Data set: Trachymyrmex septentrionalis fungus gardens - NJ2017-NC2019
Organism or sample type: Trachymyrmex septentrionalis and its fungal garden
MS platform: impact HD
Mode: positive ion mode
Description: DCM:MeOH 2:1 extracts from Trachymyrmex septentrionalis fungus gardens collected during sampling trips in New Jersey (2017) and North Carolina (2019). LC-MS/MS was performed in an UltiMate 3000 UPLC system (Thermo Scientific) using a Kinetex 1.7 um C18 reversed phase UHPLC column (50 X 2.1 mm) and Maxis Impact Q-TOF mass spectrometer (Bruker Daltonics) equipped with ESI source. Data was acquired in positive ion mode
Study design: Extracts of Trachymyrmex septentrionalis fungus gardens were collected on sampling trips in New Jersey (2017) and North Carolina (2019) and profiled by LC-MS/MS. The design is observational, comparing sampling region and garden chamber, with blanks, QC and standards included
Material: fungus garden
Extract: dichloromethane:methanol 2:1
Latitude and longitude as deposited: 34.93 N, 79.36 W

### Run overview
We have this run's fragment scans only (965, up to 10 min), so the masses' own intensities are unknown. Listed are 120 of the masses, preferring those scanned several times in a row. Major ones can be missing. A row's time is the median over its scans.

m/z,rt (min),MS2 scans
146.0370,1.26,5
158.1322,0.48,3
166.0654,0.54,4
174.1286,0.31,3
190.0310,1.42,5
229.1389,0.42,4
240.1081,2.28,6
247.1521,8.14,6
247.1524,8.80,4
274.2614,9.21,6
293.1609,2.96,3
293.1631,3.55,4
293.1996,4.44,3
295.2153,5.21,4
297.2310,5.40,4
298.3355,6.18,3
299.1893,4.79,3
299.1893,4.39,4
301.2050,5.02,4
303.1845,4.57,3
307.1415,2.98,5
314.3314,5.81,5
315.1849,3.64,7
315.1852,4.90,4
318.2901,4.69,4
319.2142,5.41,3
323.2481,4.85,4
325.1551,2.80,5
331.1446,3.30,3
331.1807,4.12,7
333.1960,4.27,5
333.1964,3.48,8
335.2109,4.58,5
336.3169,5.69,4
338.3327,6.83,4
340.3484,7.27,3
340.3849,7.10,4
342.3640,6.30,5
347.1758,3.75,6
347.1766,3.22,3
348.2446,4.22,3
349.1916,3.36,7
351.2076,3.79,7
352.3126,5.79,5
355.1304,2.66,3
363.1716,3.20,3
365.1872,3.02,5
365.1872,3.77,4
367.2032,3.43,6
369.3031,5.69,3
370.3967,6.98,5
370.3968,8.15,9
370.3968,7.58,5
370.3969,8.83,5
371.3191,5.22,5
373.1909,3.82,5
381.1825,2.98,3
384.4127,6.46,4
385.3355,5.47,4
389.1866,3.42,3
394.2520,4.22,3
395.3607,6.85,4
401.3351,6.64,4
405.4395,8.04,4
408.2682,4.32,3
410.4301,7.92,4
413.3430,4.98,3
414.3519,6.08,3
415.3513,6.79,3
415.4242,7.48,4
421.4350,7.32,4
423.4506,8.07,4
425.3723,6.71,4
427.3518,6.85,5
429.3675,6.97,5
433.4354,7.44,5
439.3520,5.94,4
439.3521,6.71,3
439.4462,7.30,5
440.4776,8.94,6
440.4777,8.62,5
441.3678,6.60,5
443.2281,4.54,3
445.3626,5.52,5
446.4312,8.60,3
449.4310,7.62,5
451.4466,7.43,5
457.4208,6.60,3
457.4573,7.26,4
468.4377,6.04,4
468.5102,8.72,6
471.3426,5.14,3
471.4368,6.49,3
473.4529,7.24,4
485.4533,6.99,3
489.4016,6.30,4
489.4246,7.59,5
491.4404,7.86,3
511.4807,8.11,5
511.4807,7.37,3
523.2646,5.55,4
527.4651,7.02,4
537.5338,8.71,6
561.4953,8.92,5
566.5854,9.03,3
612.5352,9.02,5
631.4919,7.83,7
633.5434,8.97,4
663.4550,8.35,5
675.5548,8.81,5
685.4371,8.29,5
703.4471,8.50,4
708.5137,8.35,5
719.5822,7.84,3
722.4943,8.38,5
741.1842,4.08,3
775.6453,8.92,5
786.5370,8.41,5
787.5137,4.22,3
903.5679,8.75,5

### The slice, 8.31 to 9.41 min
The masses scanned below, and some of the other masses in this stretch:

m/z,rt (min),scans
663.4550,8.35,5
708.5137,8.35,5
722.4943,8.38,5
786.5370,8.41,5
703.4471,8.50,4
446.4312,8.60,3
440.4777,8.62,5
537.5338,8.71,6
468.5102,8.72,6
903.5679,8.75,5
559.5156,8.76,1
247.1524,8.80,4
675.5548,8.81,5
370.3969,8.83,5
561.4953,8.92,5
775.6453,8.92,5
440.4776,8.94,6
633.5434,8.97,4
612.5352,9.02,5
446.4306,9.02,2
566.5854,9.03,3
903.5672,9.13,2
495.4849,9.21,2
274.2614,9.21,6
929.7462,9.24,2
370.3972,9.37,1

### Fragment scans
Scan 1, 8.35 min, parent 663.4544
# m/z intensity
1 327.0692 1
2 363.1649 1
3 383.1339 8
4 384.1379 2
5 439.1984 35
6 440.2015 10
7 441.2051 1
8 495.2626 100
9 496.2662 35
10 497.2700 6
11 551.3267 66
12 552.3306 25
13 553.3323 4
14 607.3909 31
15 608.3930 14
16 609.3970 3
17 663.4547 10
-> The ion is C42H64O4P+. This scan alone may not settle the call.

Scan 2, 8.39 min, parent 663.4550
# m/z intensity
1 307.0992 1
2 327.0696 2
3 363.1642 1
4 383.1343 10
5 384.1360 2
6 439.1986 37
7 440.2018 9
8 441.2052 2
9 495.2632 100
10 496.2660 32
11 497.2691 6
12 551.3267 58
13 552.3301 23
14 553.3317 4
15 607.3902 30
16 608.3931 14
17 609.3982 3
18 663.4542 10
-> The ion is C42H64O4P+. This scan alone may not settle the call.

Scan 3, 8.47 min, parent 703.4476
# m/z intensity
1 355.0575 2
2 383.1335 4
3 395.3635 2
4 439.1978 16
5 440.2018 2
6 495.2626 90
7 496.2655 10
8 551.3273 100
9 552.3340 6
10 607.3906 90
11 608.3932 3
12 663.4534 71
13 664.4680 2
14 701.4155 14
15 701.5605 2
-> Tentative composition C42H65NaO5P+. Confidence 0.87.
Assigned peaks: 495.2626 = C28H41NaO4P+ | 607.3906 = C38H56O4P+ (loss of C4H9NaO) | 663.4534 = C42H64O4P+ (loss of HNaO)

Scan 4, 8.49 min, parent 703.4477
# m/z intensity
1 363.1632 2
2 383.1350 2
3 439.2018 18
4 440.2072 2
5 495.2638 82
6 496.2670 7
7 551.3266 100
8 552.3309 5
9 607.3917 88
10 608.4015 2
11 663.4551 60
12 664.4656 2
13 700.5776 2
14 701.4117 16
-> Tentative composition C42H65NaO5P+. Confidence 0.87.
Assigned peaks: 439.2018 = C24H33NaO4P+ | 495.2638 = C28H41NaO4P+ | 551.3266 = C32H49NaO4P+ (loss of C10H16O) | 607.3917 = C38H56O4P+ (loss of C4H9NaO) | 663.4551 = C42H64O4P+ (loss of HNaO)

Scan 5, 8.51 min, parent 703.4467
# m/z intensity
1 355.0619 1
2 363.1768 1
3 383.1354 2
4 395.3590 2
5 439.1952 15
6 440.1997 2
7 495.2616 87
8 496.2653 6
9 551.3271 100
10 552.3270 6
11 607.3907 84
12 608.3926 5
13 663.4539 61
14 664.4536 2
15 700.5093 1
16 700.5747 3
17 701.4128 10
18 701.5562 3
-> Tentative composition C42H65NaO5P+. Confidence 0.87.
Assigned peaks: 607.3907 = C38H56O4P+ (loss of C4H9NaO) | 663.4539 = C42H64O4P+ (loss of HNaO)

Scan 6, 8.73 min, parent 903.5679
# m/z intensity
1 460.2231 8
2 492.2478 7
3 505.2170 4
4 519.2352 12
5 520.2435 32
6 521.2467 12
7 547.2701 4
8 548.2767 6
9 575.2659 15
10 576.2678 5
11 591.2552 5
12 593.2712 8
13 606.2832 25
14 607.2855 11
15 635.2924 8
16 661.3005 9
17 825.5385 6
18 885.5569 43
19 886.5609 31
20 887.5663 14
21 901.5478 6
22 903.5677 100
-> Tentative composition C55H75N4O7+. This scan alone may not settle the call. Confidence 0.53.
Assigned peaks: 460.2231 = C27H30N3O4+ | 492.2478 = C28H34N3O5+ | 519.2352 = C29H33N3O6+• | 520.2435 = C29H34N3O6+ | 575.2659 = C35H35N4O4+ | 661.3005 = C39H41N4O6+ | 886.5609 = C55H74N4O6+• | 903.5677 = precursor

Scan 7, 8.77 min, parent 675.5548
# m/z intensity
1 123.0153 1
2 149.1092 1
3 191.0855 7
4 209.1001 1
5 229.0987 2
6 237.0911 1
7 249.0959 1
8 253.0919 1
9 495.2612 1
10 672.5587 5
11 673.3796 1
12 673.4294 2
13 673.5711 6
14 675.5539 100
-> Likely inorganic or metal-containing ion. This scan alone may not settle the call. Confidence 0.78.

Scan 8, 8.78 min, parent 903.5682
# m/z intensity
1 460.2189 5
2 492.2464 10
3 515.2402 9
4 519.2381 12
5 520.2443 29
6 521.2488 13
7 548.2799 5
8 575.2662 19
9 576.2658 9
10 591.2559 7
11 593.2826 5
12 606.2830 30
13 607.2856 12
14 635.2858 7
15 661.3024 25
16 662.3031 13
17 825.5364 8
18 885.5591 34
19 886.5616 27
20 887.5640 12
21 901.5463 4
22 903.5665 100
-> Tentative composition C55H75N4O7+. The call may need more than this one scan. Confidence 0.55.
Assigned peaks: 460.2189 = C36H28+• | 515.2402 = C30H33N3O5+• | 520.2443 = C29H34N3O6+ | 548.2799 = C36H38NO4+ | 575.2662 = C35H35N4O4+ | 606.2830 = C36H38N4O5+• | 635.2858 = C37H39N4O6+ | 661.3024 = C39H41N4O6+ | 886.5616 = C55H74N4O6+• | 903.5665 = precursor

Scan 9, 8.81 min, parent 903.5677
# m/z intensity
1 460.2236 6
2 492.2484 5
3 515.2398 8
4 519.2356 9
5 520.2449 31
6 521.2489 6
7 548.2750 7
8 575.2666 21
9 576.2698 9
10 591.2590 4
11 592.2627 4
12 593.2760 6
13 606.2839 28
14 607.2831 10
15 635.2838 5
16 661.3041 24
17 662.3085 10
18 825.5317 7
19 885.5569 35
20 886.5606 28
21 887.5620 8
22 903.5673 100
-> Ion C55H75N4O7+, likely [M+H]+ of C55H74N4O7; structure open. This scan alone may not settle the call. Confidence 0.71.
Assigned peaks: 460.2236 = C27H30N3O4+ | 492.2484 = C28H34N3O5+ | 519.2356 = C29H33N3O6+• | 520.2449 = C29H34N3O6+ | 548.2750 = C31H38N3O6+ | 591.2590 = C35H35N4O5+ | 593.2760 = C35H37N4O5+ | 606.2839 = C38H40NO6+ | 825.5317 = C53H69N4O4+ (loss of C2H6O3) | 886.5606 = C55H74N4O6+• | 903.5673 = precursor

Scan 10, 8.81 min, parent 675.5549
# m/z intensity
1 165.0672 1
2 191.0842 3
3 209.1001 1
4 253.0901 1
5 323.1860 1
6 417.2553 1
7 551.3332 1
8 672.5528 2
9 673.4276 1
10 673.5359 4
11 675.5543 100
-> Tentative composition C40H76NaO6+.

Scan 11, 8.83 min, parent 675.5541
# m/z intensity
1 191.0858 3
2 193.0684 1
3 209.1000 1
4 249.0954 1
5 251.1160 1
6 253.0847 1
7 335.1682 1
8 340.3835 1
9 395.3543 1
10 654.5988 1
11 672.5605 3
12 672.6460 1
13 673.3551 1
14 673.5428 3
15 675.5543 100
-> Likely inorganic or metal-containing ion. This scan alone may not settle the call. Confidence 0.77.

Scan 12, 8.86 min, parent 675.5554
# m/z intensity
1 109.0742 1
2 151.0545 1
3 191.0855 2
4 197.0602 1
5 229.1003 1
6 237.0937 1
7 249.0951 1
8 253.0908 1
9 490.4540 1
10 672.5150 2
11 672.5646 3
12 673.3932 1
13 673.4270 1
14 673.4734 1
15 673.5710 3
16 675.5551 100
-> Likely inorganic or metal-containing ion. This scan alone may not settle the call. Confidence 0.78.

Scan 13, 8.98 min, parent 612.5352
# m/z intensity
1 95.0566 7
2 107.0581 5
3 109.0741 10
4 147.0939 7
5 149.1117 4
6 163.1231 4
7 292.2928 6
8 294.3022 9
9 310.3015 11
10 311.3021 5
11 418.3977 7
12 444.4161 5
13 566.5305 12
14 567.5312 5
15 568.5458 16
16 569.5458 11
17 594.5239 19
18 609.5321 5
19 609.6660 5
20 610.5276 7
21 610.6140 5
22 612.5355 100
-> Mass differences fit H2O to 594.5239. By mass alone: 163.1231 C10H15N2+. Candidate ion formulas, none certain: C40H70NO3+ 0.44.

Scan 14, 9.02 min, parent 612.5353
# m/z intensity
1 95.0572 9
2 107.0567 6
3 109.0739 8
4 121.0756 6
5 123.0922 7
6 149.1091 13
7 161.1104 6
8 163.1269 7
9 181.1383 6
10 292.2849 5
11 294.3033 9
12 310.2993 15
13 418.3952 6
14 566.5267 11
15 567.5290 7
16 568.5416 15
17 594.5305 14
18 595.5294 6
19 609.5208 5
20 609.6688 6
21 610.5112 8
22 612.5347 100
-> By mass alone: 121.0756 C7H9N2+.

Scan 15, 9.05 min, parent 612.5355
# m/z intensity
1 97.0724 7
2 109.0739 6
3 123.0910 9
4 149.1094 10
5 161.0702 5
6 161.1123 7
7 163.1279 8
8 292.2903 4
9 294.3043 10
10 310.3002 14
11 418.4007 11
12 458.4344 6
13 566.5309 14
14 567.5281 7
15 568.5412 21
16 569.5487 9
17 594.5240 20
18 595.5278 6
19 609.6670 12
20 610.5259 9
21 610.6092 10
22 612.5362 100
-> Mass differences fit H2O to 594.5240.

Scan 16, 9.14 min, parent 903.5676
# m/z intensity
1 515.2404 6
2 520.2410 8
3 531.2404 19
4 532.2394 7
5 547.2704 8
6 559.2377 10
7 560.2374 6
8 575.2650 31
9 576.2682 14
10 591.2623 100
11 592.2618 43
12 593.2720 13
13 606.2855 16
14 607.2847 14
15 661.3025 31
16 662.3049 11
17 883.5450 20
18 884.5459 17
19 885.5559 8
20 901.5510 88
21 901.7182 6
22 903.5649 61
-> Tentative composition C55H75N4O7+. The call may need more than this one scan. Confidence 0.51.
Assigned peaks: 560.2374 = C31H34N3O7+ | 575.2650 = C35H35N4O4+ | 591.2623 = C37H37NO6+• | 606.2855 = C38H40NO6+ | 661.3025 = C39H41N4O6+ | 884.5459 = C55H72N4O6+• | 903.5649 = precursor

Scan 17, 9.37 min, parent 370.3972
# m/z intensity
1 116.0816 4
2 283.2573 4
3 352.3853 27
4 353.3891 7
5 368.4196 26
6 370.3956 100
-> Mass differences fit H2O to 352.3853. By mass alone: 116.0816 C4H10N3O+.

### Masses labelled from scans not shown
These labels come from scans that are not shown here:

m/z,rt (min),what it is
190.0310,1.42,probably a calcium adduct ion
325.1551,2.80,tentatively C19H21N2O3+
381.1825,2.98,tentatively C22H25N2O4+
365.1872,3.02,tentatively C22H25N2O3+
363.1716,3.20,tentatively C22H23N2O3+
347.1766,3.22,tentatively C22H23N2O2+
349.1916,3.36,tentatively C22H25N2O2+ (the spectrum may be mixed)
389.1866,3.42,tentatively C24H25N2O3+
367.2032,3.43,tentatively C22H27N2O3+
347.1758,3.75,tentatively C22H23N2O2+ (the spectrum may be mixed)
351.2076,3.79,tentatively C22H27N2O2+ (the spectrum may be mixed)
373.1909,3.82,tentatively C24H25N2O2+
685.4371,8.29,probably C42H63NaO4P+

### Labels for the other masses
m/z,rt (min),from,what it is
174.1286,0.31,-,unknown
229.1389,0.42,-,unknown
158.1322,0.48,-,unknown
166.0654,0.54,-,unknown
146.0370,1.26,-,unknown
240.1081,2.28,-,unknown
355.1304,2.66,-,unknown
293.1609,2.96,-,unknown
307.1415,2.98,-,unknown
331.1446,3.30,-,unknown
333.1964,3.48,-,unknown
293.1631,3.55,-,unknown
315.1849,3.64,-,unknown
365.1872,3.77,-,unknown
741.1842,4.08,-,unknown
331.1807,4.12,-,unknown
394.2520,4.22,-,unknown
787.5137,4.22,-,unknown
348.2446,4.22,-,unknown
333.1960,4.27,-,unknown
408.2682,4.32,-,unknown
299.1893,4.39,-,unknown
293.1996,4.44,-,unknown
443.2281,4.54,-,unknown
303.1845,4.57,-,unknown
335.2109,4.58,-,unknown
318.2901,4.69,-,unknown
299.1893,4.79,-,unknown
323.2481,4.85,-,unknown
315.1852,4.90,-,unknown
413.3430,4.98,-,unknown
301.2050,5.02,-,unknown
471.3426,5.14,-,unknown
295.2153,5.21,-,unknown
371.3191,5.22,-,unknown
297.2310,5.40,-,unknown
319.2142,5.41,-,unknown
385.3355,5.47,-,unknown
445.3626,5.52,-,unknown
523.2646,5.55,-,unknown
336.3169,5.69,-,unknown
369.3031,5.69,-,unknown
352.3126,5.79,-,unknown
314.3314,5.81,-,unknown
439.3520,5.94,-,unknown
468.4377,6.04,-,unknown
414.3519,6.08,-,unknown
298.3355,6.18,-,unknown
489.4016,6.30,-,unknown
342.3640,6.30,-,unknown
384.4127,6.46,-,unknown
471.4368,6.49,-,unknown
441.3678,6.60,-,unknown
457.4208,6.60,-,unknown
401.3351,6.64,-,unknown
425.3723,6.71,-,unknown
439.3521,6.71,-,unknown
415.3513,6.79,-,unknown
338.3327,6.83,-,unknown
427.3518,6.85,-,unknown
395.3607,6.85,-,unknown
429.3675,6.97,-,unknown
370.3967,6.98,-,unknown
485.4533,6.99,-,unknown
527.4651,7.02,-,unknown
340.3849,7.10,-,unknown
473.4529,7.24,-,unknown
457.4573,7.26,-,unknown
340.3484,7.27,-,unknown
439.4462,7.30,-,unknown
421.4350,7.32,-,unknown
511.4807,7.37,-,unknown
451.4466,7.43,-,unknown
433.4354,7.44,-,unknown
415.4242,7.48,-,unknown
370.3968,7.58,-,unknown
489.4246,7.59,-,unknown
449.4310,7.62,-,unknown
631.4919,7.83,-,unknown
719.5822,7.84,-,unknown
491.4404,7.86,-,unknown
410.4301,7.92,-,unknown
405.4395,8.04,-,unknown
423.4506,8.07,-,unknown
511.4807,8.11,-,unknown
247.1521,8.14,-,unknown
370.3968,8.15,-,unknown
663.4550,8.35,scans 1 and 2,probably C42H64O4P+
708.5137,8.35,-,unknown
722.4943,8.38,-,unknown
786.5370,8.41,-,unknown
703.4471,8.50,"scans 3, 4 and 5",tentatively C42H65NaO5P+
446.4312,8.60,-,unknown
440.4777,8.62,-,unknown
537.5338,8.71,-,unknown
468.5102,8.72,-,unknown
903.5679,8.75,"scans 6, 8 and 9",probably C55H74N4O7 [M+H]+
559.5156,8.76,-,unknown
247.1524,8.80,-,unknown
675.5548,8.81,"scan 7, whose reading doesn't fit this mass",unknown
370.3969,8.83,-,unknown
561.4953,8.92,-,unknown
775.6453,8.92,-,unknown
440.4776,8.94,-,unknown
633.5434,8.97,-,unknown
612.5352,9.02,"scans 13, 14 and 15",unknown
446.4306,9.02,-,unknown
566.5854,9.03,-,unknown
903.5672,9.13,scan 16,tentatively C55H75N4O7+
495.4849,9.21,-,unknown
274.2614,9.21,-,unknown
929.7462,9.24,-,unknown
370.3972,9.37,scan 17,unknown